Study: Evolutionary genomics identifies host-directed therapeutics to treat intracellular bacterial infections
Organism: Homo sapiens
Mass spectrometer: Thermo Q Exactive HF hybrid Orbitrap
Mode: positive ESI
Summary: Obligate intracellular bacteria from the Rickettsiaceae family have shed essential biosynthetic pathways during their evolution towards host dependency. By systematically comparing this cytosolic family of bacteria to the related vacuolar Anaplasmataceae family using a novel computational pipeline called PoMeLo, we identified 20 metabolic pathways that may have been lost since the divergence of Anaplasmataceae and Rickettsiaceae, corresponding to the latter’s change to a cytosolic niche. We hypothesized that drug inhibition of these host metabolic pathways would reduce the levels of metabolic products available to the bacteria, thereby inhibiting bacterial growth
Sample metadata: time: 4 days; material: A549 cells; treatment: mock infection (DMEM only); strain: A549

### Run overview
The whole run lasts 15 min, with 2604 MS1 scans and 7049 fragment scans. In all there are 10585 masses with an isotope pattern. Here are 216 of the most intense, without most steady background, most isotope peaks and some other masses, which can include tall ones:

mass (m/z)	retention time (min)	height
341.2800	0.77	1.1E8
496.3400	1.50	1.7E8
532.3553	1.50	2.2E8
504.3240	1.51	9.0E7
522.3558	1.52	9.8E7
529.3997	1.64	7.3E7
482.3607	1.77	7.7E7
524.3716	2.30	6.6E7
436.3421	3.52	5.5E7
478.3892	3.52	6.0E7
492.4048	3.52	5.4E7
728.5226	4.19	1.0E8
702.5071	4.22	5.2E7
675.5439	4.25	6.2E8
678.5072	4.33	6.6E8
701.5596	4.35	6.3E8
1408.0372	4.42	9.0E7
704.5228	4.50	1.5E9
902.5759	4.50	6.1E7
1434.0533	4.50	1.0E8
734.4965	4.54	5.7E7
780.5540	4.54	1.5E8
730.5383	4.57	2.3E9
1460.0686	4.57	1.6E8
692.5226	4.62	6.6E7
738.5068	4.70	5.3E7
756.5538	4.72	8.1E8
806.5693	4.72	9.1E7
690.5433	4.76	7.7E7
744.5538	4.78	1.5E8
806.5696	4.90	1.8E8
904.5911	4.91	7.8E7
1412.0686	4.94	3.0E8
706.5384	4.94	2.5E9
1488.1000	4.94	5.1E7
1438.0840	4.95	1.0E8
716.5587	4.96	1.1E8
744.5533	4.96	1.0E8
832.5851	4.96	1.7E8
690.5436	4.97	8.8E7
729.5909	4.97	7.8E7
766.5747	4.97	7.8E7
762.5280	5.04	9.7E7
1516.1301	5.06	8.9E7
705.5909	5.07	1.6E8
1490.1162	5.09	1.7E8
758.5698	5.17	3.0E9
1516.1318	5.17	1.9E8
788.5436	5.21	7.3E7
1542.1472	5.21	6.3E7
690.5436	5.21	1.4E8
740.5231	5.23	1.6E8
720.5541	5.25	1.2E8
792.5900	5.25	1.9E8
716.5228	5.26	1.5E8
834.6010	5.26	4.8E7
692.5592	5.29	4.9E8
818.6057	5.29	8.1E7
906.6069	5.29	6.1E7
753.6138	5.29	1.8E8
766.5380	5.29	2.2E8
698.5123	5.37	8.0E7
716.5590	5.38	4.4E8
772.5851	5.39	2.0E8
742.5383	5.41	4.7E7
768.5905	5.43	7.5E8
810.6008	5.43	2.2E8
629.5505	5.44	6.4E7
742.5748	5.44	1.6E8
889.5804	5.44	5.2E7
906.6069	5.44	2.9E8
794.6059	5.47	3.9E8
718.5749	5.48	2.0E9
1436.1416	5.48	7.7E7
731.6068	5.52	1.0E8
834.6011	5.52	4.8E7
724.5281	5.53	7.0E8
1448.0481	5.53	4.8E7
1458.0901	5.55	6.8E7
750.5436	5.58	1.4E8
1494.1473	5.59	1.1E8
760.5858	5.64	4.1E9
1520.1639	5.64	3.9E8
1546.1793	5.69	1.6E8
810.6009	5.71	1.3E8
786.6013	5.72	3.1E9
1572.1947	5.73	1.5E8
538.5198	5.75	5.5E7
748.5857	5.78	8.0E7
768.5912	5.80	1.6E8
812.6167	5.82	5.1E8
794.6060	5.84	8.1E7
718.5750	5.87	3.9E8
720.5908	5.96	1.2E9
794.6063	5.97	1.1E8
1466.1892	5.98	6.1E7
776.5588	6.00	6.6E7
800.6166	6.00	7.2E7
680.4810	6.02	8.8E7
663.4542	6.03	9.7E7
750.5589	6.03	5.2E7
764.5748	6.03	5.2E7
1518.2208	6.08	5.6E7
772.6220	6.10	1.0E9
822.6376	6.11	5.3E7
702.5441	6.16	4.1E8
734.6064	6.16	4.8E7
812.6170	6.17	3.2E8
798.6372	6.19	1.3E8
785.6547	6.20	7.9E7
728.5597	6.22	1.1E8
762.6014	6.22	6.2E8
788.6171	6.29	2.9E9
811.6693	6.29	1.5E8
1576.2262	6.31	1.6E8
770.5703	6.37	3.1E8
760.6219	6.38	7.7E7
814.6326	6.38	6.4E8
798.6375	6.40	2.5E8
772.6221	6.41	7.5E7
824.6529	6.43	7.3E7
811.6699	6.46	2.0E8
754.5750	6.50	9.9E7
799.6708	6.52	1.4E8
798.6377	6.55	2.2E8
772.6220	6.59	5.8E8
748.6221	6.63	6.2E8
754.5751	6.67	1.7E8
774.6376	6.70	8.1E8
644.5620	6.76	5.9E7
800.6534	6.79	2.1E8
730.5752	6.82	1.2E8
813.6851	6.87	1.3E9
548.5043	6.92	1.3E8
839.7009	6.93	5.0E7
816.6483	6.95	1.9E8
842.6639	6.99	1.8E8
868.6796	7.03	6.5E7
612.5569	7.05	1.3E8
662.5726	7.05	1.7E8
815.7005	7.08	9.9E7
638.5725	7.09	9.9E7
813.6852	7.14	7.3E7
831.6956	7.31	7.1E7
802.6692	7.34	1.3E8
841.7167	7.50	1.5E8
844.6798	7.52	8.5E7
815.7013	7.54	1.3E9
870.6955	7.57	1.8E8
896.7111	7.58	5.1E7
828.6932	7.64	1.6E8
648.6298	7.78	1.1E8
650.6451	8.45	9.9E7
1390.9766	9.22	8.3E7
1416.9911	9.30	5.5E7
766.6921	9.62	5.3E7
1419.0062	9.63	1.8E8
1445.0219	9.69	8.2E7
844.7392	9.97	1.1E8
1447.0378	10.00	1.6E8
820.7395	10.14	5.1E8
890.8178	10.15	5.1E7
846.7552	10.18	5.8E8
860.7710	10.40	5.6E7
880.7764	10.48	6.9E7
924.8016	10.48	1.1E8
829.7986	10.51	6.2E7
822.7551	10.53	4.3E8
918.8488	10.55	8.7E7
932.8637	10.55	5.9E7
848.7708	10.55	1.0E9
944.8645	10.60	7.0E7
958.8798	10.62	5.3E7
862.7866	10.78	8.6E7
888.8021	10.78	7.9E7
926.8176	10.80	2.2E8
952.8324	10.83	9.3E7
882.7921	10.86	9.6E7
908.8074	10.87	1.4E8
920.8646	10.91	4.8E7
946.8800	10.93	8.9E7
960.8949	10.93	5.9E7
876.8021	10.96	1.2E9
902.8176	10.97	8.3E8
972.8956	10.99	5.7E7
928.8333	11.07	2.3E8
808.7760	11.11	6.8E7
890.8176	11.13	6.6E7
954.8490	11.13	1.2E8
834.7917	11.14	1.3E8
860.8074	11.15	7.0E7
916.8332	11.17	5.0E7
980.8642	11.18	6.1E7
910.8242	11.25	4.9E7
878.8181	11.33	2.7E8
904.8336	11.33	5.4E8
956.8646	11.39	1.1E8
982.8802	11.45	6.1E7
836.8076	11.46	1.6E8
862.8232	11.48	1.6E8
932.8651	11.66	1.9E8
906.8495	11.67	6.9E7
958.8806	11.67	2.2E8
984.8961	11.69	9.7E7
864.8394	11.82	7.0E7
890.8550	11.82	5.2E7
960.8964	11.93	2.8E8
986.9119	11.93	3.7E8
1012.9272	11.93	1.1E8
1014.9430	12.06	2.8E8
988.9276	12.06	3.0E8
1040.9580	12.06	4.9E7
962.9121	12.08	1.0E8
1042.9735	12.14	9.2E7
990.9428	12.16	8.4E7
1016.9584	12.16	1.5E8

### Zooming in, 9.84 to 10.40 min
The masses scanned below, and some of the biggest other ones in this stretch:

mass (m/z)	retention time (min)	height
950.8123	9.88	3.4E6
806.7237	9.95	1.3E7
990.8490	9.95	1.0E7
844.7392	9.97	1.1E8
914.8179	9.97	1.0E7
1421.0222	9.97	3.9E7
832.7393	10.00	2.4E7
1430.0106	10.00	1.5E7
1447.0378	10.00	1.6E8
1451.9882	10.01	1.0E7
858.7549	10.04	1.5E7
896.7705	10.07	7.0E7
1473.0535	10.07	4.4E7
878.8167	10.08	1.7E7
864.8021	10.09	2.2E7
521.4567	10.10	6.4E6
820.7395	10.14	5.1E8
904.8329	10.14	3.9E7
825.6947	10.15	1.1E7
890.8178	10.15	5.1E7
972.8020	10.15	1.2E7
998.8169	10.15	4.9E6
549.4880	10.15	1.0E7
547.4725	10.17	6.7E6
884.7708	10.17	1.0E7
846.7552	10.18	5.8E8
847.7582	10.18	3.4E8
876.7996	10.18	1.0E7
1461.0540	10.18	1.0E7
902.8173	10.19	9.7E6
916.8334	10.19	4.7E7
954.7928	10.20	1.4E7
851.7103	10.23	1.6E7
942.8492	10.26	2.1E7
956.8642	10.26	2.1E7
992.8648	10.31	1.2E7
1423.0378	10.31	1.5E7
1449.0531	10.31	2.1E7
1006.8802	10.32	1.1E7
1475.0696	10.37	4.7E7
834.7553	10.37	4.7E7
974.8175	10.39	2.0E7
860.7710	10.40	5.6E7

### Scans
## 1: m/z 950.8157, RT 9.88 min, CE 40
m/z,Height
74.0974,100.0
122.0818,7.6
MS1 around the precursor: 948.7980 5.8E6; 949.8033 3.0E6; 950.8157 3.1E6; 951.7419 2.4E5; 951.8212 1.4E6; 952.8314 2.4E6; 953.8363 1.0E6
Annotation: Best ion formula, uncertain: C59H109NNaO6+. This ion alone may not settle the call. (p = 0.85).
Peak assignments: 74.0974 C4H12N+; 122.0818 C4H12NO3+

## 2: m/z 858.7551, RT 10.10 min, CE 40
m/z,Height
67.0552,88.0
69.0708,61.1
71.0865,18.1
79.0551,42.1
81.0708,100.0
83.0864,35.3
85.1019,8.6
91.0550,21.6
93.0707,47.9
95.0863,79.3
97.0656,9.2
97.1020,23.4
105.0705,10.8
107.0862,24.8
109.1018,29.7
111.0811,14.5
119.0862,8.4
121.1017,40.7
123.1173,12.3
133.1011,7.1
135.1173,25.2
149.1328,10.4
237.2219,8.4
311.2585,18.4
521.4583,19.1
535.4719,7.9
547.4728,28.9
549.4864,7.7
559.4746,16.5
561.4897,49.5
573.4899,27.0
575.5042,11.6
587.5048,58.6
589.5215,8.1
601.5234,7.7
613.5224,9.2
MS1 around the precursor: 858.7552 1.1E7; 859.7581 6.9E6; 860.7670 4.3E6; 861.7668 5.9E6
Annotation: Level 3: TG 51:4 | C54H96O6 | [M+NH4]+.
Peak assignments: 67.0552 C5H7+; 69.0708 C5H9+; 71.0865 C5H11+; 79.0551 C6H7+; 81.0708 C6H9+; 83.0864 C6H11+; 85.1019 C6H13+; 91.0550 C7H7+; 93.0707 C7H9+; 95.0863 C7H11+; 97.0656 C6H9O+; 97.1020 C7H13+; 105.0705 C8H9+; 107.0862 C8H11+; 109.1018 C8H13+; 111.0811 C7H11O+; 119.0862 C9H11+; 121.1017 C9H13+; 123.1173 C9H15+; 135.1173 C10H15+; 149.1328 C11H17+; 237.2219 C16H29O+; 521.4583 C33H61O4+; 559.4746 C36H63O4+; 561.4897 C36H65O4+; 573.4899 C37H65O4+; 589.5215 C38H69O4+; 601.5234 C39H69O4+; 613.5224 C40H69O4+

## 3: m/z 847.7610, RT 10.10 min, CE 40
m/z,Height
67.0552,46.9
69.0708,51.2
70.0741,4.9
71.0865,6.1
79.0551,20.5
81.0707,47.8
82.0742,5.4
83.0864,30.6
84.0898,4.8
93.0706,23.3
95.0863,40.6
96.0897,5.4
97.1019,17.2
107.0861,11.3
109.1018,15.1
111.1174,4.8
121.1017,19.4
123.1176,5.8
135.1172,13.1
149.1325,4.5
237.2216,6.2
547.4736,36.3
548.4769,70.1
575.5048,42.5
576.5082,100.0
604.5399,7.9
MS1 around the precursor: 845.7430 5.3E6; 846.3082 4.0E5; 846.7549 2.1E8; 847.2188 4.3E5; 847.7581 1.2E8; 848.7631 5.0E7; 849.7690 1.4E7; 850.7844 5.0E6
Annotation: Ion formula C53H100NO6+; adduct and structure open. (p = 0.97) Class: Glycerolipids. The selected precursor is its M+1 isotope peak.

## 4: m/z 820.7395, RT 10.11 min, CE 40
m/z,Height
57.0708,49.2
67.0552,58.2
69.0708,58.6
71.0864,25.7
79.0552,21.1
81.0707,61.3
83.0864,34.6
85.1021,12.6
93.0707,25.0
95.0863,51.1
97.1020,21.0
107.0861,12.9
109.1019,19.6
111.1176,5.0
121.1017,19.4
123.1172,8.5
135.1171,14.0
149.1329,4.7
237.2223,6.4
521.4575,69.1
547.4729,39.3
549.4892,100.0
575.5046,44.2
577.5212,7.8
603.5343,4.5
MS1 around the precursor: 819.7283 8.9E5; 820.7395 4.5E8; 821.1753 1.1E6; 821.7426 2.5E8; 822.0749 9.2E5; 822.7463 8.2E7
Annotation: Lipid: TG 48:2 (C51H94O6, [M+NH4]+).
Peak assignments: 57.0708 C4H9+; 67.0552 C5H7+; 69.0708 C5H9+; 71.0864 C5H11+; 79.0552 C6H7+; 81.0707 C6H9+; 83.0864 C6H11+; 85.1021 C6H13+; 93.0707 C7H9+; 95.0863 C7H11+; 97.1020 C7H13+; 107.0861 C8H11+; 109.1019 C8H13+; 111.1176 C8H15+; 121.1017 C9H13+; 123.1172 C9H15+; 135.1171 C10H15+; 149.1329 C11H17+; 237.2223 C16H29O+; 577.5212 C37H69O4+

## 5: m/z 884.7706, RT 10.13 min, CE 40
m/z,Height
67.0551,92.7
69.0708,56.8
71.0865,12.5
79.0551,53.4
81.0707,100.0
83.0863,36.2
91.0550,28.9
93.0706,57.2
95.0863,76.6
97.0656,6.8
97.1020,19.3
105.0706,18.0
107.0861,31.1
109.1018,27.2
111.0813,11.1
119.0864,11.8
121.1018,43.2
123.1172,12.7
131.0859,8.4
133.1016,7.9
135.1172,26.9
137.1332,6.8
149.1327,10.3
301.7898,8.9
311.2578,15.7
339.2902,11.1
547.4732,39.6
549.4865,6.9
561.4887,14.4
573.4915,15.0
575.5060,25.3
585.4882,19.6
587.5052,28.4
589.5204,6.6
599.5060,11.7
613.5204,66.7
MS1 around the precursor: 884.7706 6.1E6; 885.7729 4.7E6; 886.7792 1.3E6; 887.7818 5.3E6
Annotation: [M+NH4]+ of TG 53:5, C56H98O6 (rule-based lipid annotation).
Peak assignments: 67.0551 C5H7+; 69.0708 C5H9+; 71.0865 C5H11+; 79.0551 C6H7+; 81.0707 C6H9+; 83.0863 C6H11+; 91.0550 C7H7+; 93.0706 C7H9+; 95.0863 C7H11+; 97.0656 C6H9O+; 97.1020 C7H13+; 105.0706 C8H9+; 107.0861 C8H11+; 109.1018 C8H13+; 111.0813 C7H11O+; 119.0864 C9H11+; 121.1018 C9H13+; 123.1172 C9H15+; 131.0859 C10H11+; 133.1016 C10H13+; 135.1172 C10H15+; 137.1332 C10H17+; 149.1327 C11H17+; 573.4915 C37H65O4+; 575.5060 C37H67O4+; 599.5060 C39H67O4+

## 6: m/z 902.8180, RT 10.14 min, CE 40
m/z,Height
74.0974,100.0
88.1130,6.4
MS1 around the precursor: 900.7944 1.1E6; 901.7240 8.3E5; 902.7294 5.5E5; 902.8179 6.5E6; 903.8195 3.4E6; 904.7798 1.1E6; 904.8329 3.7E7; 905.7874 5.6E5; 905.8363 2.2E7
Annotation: Ion formula C57H108NO6+; adduct and structure open. (p = 0.98) Class: Glycerolipids.

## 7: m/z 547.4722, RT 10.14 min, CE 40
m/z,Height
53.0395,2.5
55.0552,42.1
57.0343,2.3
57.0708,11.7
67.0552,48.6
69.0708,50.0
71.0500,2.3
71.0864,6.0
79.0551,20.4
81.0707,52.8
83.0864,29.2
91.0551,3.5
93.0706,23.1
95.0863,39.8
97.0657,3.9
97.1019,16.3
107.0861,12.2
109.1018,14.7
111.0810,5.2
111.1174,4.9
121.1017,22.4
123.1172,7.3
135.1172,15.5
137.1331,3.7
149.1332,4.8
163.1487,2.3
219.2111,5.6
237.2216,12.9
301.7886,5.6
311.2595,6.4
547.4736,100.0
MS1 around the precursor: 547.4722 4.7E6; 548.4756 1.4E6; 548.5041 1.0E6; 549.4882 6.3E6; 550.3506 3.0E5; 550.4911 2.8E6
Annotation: Ion formula C35H63O4+; adduct and structure open. (p = 0.99). Class: Glycerolipids.
Peak assignments: 53.0395 C4H5+; 55.0552 C4H7+; 57.0343 C3H5O+; 57.0708 C4H9+; 67.0552 C5H7+; 69.0708 C5H9+; 71.0500 C4H7O+; 71.0864 C5H11+; 79.0551 C6H7+; 81.0707 C6H9+; 83.0864 C6H11+; 91.0551 C7H7+; 93.0706 C7H9+; 95.0863 C7H11+; 97.0657 C6H9O+; 97.1019 C7H13+; 107.0861 C8H11+; 109.1018 C8H13+; 111.0810 C7H11O+; 111.1174 C8H15+; 121.1017 C9H13+; 123.1172 C9H15+; 135.1172 C10H15+; 137.1331 C10H17+; 149.1332 C11H17+; 163.1487 C12H19+; 311.2595 C19H35O3+; 547.4736 C35H63O4+ (precursor)

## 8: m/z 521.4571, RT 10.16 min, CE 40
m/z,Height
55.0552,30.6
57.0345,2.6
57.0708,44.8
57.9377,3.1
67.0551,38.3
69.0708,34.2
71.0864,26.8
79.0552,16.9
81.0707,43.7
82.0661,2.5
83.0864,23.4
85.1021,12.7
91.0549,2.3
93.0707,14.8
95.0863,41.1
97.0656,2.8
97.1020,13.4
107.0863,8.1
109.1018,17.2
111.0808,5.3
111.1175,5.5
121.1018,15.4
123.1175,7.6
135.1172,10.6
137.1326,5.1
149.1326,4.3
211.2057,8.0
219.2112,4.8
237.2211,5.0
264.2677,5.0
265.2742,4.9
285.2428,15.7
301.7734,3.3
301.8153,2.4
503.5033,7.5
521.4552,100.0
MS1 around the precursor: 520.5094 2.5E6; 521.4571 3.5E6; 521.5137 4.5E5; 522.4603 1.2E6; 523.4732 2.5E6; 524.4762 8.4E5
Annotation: Appears at about the same time as scan 2, whose fragments include this mass, so it may be a piece broken off in the ion source. Going by this scan only: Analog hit: DG 34:1 | [M+H-H2O]+ | delta -56.0626 | -C4H8. That gives C33H61O4+. The link is tentative.
Peak assignments: 55.0552 C4H7+; 57.0708 C4H9+; 67.0551 C5H7+; 69.0708 C5H9+; 71.0864 C5H11+; 79.0552 C6H7+; 81.0707 C6H9+; 83.0864 C6H11+; 85.1021 C6H13+; 93.0707 C7H9+; 95.0863 C7H11+; 97.1020 C7H13+; 107.0863 C8H11+; 109.1018 C8H13+; 111.0808 C7H11O+; 111.1175 C8H15+; 121.1018 C9H13+; 123.1175 C9H15+; 135.1172 C10H15+; 137.1326 C10H17+; 149.1326 C11H17+; 521.4552 C33H61O4+ (precursor)

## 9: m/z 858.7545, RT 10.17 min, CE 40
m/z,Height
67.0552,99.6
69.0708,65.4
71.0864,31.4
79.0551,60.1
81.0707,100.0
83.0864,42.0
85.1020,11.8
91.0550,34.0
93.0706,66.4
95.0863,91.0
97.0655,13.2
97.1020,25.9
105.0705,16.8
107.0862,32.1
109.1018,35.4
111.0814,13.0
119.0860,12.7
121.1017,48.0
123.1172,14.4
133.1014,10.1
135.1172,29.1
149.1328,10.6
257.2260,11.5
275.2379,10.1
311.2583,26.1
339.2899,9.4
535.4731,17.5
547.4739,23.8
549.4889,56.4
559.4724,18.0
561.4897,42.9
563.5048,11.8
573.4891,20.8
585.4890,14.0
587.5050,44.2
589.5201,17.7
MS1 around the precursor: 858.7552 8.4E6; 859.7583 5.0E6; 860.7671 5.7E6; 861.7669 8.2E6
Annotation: triacylglycerol; TG 51:4; C54H96O6; [M+NH4]+.
Peak assignments: 67.0552 C5H7+; 69.0708 C5H9+; 71.0864 C5H11+; 79.0551 C6H7+; 81.0707 C6H9+; 83.0864 C6H11+; 85.1020 C6H13+; 91.0550 C7H7+; 93.0706 C7H9+; 95.0863 C7H11+; 97.0655 C6H9O+; 97.1020 C7H13+; 105.0705 C8H9+; 107.0862 C8H11+; 109.1018 C8H13+; 111.0814 C7H11O+; 119.0860 C9H11+; 121.1017 C9H13+; 123.1172 C9H15+; 133.1014 C10H13+; 135.1172 C10H15+; 149.1328 C11H17+; 275.2379 C19H31O+; 547.4739 C35H63O4+; 561.4897 C36H65O4+

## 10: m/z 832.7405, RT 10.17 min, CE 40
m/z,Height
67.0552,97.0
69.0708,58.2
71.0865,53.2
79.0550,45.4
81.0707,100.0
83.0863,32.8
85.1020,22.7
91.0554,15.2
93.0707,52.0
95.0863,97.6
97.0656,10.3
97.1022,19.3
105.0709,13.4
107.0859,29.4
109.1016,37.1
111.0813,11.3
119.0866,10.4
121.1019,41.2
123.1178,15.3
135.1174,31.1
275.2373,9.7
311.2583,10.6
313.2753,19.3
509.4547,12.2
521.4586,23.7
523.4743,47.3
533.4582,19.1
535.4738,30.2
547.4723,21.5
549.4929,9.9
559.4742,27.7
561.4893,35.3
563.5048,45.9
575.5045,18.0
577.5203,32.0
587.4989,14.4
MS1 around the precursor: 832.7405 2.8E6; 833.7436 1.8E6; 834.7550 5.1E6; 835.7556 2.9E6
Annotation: triacylglycerol; TG 49:3; C52H94O6; [M+NH4]+.
Peak assignments: 67.0552 C5H7+; 69.0708 C5H9+; 71.0865 C5H11+; 79.0550 C6H7+; 81.0707 C6H9+; 83.0863 C6H11+; 85.1020 C6H13+; 91.0554 C7H7+; 93.0707 C7H9+; 95.0863 C7H11+; 97.0656 C6H9O+; 97.1022 C7H13+; 105.0709 C8H9+; 107.0859 C8H11+; 109.1016 C8H13+; 111.0813 C7H11O+; 119.0866 C9H11+; 121.1019 C9H13+; 123.1178 C9H15+; 135.1174 C10H15+; 313.2753 C19H37O3+; 521.4586 C33H61O4+; 523.4743 C33H63O4+; 533.4582 C34H61O4+; 535.4738 C34H63O4+; 549.4929 C35H65O4+; 559.4742 C36H63O4+

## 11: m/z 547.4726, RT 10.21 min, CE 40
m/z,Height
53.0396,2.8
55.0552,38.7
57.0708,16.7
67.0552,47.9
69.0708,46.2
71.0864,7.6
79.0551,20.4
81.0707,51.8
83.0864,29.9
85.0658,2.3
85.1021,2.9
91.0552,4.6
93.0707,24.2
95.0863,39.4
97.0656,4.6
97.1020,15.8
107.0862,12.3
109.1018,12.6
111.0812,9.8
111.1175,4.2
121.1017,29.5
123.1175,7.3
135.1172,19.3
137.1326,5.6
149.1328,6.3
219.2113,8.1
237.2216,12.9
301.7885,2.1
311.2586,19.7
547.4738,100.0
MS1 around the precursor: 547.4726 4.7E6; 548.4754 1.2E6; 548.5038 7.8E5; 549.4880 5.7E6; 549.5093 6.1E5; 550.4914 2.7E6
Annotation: Ion formula C35H63O4+; adduct and structure open. (p = 0.99). Class: Glycerolipids.
Peak assignments: 53.0396 C4H5+; 55.0552 C4H7+; 57.0708 C4H9+; 67.0552 C5H7+; 69.0708 C5H9+; 71.0864 C5H11+; 79.0551 C6H7+; 81.0707 C6H9+; 83.0864 C6H11+; 85.0658 C5H9O+; 85.1021 C6H13+; 91.0552 C7H7+; 93.0707 C7H9+; 95.0863 C7H11+; 97.0656 C6H9O+; 97.1020 C7H13+; 107.0862 C8H11+; 109.1018 C8H13+; 111.0812 C7H11O+; 111.1175 C8H15+; 121.1017 C9H13+; 123.1175 C9H15+; 135.1172 C10H15+; 137.1326 C10H17+; 149.1328 C11H17+; 219.2113 C16H27+; 547.4738 C35H63O4+ (precursor)

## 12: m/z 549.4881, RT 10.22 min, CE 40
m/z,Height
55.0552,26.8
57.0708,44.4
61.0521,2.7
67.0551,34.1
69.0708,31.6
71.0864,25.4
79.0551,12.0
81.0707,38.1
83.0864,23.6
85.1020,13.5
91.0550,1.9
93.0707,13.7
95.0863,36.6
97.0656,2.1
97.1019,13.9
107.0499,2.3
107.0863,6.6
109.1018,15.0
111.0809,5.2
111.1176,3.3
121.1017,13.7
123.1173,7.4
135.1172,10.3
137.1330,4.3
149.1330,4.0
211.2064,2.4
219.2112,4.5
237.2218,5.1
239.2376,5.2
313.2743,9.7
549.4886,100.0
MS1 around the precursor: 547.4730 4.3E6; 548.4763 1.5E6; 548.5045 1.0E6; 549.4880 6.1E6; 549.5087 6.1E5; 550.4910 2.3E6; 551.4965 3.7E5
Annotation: Ion formula C35H65O4+; adduct and structure open. (p = 1.00). Class: Glycerolipids.
Peak assignments: 55.0552 C4H7+; 57.0708 C4H9+; 67.0551 C5H7+; 69.0708 C5H9+; 71.0864 C5H11+; 79.0551 C6H7+; 81.0707 C6H9+; 83.0864 C6H11+; 85.1020 C6H13+; 91.0550 C7H7+; 93.0707 C7H9+; 95.0863 C7H11+; 97.0656 C6H9O+; 97.1019 C7H13+; 107.0499 C7H7O+; 107.0863 C8H11+; 109.1018 C8H13+; 111.0809 C7H11O+; 111.1176 C8H15+; 121.1017 C9H13+; 123.1173 C9H15+; 135.1172 C10H15+; 137.1330 C10H17+; 149.1330 C11H17+; 211.2064 C14H27O+; 239.2376 C16H31O+; 549.4886 C35H65O4+ (precursor)

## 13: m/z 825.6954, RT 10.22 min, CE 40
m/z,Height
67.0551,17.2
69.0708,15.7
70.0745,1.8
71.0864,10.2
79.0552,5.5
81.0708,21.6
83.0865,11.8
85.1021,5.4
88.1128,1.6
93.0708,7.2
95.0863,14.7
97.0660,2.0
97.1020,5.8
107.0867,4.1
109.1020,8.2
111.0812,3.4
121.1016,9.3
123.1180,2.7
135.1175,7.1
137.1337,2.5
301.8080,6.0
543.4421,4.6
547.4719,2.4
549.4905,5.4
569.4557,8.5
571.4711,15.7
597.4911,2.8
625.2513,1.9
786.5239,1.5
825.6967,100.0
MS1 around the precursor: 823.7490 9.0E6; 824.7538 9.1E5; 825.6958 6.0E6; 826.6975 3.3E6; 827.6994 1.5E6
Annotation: Elutes with scan 4, and together they fit one molecule, C51H94O6, as [M+NH4]+ there and [M+Na]+ here. So this ion is probably C51H94NaO6+.
Peak assignments: 67.0551 C5H7+; 69.0708 C5H9+; 71.0864 C5H11+; 79.0552 C6H7+; 81.0708 C6H9+; 83.0865 C6H11+; 85.1021 C6H13+; 93.0708 C7H9+; 95.0863 C7H11+; 97.0660 C6H9O+; 97.1020 C7H13+; 107.0867 C8H11+; 109.1020 C8H13+; 111.0812 C7H11O+; 121.1016 C9H13+; 123.1180 C9H15+; 135.1175 C10H15+; 137.1337 C10H17+; 543.4421 C33H60NaO4+; 547.4719 C33H64NaO4+; 597.4911 C37H66NaO4+; 825.6967 C51H94NaO6+ (precursor)

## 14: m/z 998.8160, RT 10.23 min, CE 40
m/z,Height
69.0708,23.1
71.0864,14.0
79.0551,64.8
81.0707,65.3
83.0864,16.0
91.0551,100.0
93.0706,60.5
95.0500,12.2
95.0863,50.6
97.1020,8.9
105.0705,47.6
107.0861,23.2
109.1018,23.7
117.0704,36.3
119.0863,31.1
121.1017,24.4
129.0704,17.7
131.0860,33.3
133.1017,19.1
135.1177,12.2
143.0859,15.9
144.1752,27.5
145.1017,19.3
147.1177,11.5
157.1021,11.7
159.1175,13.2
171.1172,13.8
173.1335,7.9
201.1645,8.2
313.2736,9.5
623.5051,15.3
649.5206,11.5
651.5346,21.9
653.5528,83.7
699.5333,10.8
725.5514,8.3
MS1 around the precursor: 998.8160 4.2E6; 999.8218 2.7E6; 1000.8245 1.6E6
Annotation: Ion formula C65H108NO6+; adduct and structure open. (p = 0.99). Class: Glycerolipids.
Peak assignments: 69.0708 C5H9+; 71.0864 C5H11+; 79.0551 C6H7+; 81.0707 C6H9+; 83.0864 C6H11+; 91.0551 C7H7+; 93.0706 C7H9+; 95.0500 C6H7O+; 95.0863 C7H11+; 97.1020 C7H13+; 105.0705 C8H9+; 107.0861 C8H11+; 109.1018 C8H13+; 117.0704 C9H9+; 119.0863 C9H11+; 121.1017 C9H13+; 129.0704 C10H9+; 131.0860 C10H11+; 133.1017 C10H13+; 135.1177 C10H15+; 143.0859 C11H11+; 145.1017 C11H13+; 147.1177 C11H15+; 157.1021 C12H13+; 159.1175 C12H15+; 171.1172 C13H15+; 173.1335 C13H17+; 201.1645 C15H21+; 653.5528 C43H73O4+

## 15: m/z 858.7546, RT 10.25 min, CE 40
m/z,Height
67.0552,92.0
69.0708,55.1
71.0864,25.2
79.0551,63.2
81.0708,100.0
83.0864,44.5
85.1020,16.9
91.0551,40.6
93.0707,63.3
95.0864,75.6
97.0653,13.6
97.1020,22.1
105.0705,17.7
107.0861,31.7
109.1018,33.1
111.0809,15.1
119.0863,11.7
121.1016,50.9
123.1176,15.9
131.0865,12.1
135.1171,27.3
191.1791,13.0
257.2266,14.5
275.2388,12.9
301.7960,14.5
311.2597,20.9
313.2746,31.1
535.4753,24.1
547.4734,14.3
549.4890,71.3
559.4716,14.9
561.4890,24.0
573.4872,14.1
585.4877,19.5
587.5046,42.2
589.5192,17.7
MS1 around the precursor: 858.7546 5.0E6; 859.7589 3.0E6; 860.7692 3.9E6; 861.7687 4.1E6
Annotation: [M+NH4]+ of TG 51:4, C54H96O6 (rule-based lipid annotation).
Peak assignments: 67.0552 C5H7+; 69.0708 C5H9+; 71.0864 C5H11+; 79.0551 C6H7+; 81.0708 C6H9+; 83.0864 C6H11+; 85.1020 C6H13+; 91.0551 C7H7+; 93.0707 C7H9+; 95.0864 C7H11+; 97.0653 C6H9O+; 97.1020 C7H13+; 105.0705 C8H9+; 107.0861 C8H11+; 109.1018 C8H13+; 111.0809 C7H11O+; 119.0863 C9H11+; 121.1016 C9H13+; 123.1176 C9H15+; 131.0865 C10H11+; 135.1171 C10H15+; 275.2388 C19H31O+; 311.2597 C19H35O3+; 535.4753 C34H63O4+

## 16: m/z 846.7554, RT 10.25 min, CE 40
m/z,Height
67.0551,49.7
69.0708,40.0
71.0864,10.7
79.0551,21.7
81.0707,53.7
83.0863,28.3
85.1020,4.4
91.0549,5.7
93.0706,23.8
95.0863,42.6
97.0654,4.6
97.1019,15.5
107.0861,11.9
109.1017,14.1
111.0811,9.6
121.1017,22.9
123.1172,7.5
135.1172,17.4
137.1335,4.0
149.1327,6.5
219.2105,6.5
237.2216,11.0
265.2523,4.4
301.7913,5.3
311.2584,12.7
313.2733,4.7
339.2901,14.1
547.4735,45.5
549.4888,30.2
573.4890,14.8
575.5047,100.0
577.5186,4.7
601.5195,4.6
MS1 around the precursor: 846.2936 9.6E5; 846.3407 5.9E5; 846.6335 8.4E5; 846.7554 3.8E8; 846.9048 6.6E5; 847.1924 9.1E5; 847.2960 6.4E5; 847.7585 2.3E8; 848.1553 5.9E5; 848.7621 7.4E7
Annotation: Level 3: TG 50:3 | C53H96O6 | [M+NH4]+.
Peak assignments: 67.0551 C5H7+; 69.0708 C5H9+; 71.0864 C5H11+; 79.0551 C6H7+; 81.0707 C6H9+; 83.0863 C6H11+; 85.1020 C6H13+; 91.0549 C7H7+; 93.0706 C7H9+; 95.0863 C7H11+; 97.0654 C6H9O+; 97.1019 C7H13+; 107.0861 C8H11+; 109.1017 C8H13+; 111.0811 C7H11O+; 121.1017 C9H13+; 123.1172 C9H15+; 135.1172 C10H15+; 137.1335 C10H17+; 149.1327 C11H17+

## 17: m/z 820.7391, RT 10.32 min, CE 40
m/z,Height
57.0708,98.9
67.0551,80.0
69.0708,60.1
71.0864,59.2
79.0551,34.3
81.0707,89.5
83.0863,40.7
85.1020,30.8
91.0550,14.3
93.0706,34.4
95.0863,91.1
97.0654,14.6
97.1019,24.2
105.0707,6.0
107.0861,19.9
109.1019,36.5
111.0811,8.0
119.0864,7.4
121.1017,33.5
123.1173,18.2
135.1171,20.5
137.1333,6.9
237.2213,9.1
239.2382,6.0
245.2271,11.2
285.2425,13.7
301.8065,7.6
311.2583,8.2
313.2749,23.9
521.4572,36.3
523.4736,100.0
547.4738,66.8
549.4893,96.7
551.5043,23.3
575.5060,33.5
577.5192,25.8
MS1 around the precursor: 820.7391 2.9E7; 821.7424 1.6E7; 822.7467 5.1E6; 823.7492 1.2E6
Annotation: Level 3: TG 48:2 | C51H94O6 | [M+NH4]+. Only the total of carbons and double bonds is known.
Peak assignments: 57.0708 C4H9+; 67.0551 C5H7+; 69.0708 C5H9+; 71.0864 C5H11+; 79.0551 C6H7+; 81.0707 C6H9+; 83.0863 C6H11+; 85.1020 C6H13+; 91.0550 C7H7+; 93.0706 C7H9+; 95.0863 C7H11+; 97.0654 C6H9O+; 97.1019 C7H13+; 105.0707 C8H9+; 107.0861 C8H11+; 109.1019 C8H13+; 111.0811 C7H11O+; 119.0864 C9H11+; 121.1017 C9H13+; 123.1173 C9H15+; 135.1171 C10H15+; 137.1333 C10H17+; 239.2382 C16H31O+; 245.2271 C18H29+; 313.2749 C19H37O3+; 575.5060 C37H67O4+

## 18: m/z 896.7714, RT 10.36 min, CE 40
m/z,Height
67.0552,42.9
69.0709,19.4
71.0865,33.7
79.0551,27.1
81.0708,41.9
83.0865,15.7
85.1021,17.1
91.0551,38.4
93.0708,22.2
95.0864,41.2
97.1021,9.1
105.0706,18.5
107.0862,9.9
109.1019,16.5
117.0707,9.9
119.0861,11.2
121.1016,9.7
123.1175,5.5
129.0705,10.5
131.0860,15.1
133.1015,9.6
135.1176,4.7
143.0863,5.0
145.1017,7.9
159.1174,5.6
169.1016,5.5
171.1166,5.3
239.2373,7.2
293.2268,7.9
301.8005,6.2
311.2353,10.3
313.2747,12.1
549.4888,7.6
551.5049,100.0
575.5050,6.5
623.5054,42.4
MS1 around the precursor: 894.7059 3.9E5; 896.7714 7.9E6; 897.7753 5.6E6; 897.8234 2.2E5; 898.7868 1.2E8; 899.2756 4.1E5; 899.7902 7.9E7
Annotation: [M+NH4]+ of TG 54:6, C57H98O6 (rule-based lipid annotation).
Peak assignments: 67.0552 C5H7+; 69.0709 C5H9+; 71.0865 C5H11+; 79.0551 C6H7+; 81.0708 C6H9+; 83.0865 C6H11+; 85.1021 C6H13+; 91.0551 C7H7+; 93.0708 C7H9+; 95.0864 C7H11+; 97.1021 C7H13+; 105.0706 C8H9+; 107.0862 C8H11+; 109.1019 C8H13+; 117.0707 C9H9+; 119.0861 C9H11+; 121.1016 C9H13+; 123.1175 C9H15+; 129.0705 C10H9+; 131.0860 C10H11+; 133.1015 C10H13+; 135.1176 C10H15+; 143.0863 C11H11+; 145.1017 C11H13+; 159.1174 C12H15+; 169.1016 C13H13+

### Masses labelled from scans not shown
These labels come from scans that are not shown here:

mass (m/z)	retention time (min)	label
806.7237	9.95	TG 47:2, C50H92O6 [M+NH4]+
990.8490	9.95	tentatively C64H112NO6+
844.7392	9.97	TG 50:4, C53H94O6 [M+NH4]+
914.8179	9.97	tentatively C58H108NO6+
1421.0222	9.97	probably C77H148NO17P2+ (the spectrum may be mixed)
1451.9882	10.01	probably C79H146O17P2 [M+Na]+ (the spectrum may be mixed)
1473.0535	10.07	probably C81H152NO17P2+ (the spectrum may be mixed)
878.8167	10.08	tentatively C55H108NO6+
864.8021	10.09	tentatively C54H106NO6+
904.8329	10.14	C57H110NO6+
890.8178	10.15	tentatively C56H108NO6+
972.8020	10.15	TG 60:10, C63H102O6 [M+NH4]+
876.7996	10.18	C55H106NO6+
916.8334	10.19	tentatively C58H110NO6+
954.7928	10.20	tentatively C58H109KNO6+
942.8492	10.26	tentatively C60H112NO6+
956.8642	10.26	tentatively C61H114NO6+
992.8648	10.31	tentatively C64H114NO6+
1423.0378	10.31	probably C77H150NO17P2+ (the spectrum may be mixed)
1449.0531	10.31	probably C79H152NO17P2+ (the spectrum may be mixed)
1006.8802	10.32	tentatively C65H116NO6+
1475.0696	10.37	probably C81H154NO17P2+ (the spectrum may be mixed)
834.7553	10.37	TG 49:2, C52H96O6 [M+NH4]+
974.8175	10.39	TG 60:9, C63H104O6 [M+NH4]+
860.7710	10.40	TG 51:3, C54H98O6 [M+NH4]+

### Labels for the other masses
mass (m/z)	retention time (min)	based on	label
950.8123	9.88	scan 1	tentatively C59H109NNaO6+
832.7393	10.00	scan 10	TG 49:3, C52H94O6 [M+NH4]+
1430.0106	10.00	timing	probably [M+H]+ of the molecule that gives 1451.9882 (C79H146O17P2)
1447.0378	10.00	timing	probably [M+NH4]+ of the molecule that gives 1451.9882 (C79H146O17P2)
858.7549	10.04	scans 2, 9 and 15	TG 51:4, C54H96O6 [M+NH4]+
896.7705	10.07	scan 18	TG 54:6, C57H98O6 [M+NH4]+
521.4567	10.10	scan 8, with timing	C33H61O4+, probably an in-source fragment of the molecule that gives 858.7549 (TG 51:4)
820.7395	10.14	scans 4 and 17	TG 48:2, C51H94O6 [M+NH4]+
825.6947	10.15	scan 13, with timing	probably [M+Na]+ of the molecule that gives 820.7395 (TG 48:2)
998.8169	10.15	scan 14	C65H108NO6+
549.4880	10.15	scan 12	C35H65O4+
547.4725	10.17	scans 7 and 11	C35H63O4+
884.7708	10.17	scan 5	TG 53:5, C56H98O6 [M+NH4]+
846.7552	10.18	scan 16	TG 50:3, C53H96O6 [M+NH4]+
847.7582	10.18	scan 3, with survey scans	probably an isotope peak of 846.7552
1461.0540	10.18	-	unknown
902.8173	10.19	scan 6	C57H108NO6+
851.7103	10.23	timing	probably [M+Na]+ of the molecule that gives 846.7552 (TG 50:3)

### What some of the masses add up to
- At 10.01 min, 3 masses probably come from one molecule, C79H146O17P2: 1451.9882 [M+Na]+, 1430.0106 [M+H]+ and 1447.0378 [M+NH4]+.
- At 10.04 min, 2 masses probably come from one molecule, TG 51:4 (C54H96O6): 858.7549 [M+NH4]+ and 521.4567 fragment.
- At 10.14 min, 2 masses probably come from one molecule, TG 48:2 (C51H94O6): 820.7395 [M+NH4]+ and 825.6947 [M+Na]+.
- At 10.18 min, 2 masses probably come from one molecule, TG 50:3 (C53H96O6): 846.7552 [M+NH4]+ and 851.7103 [M+Na]+.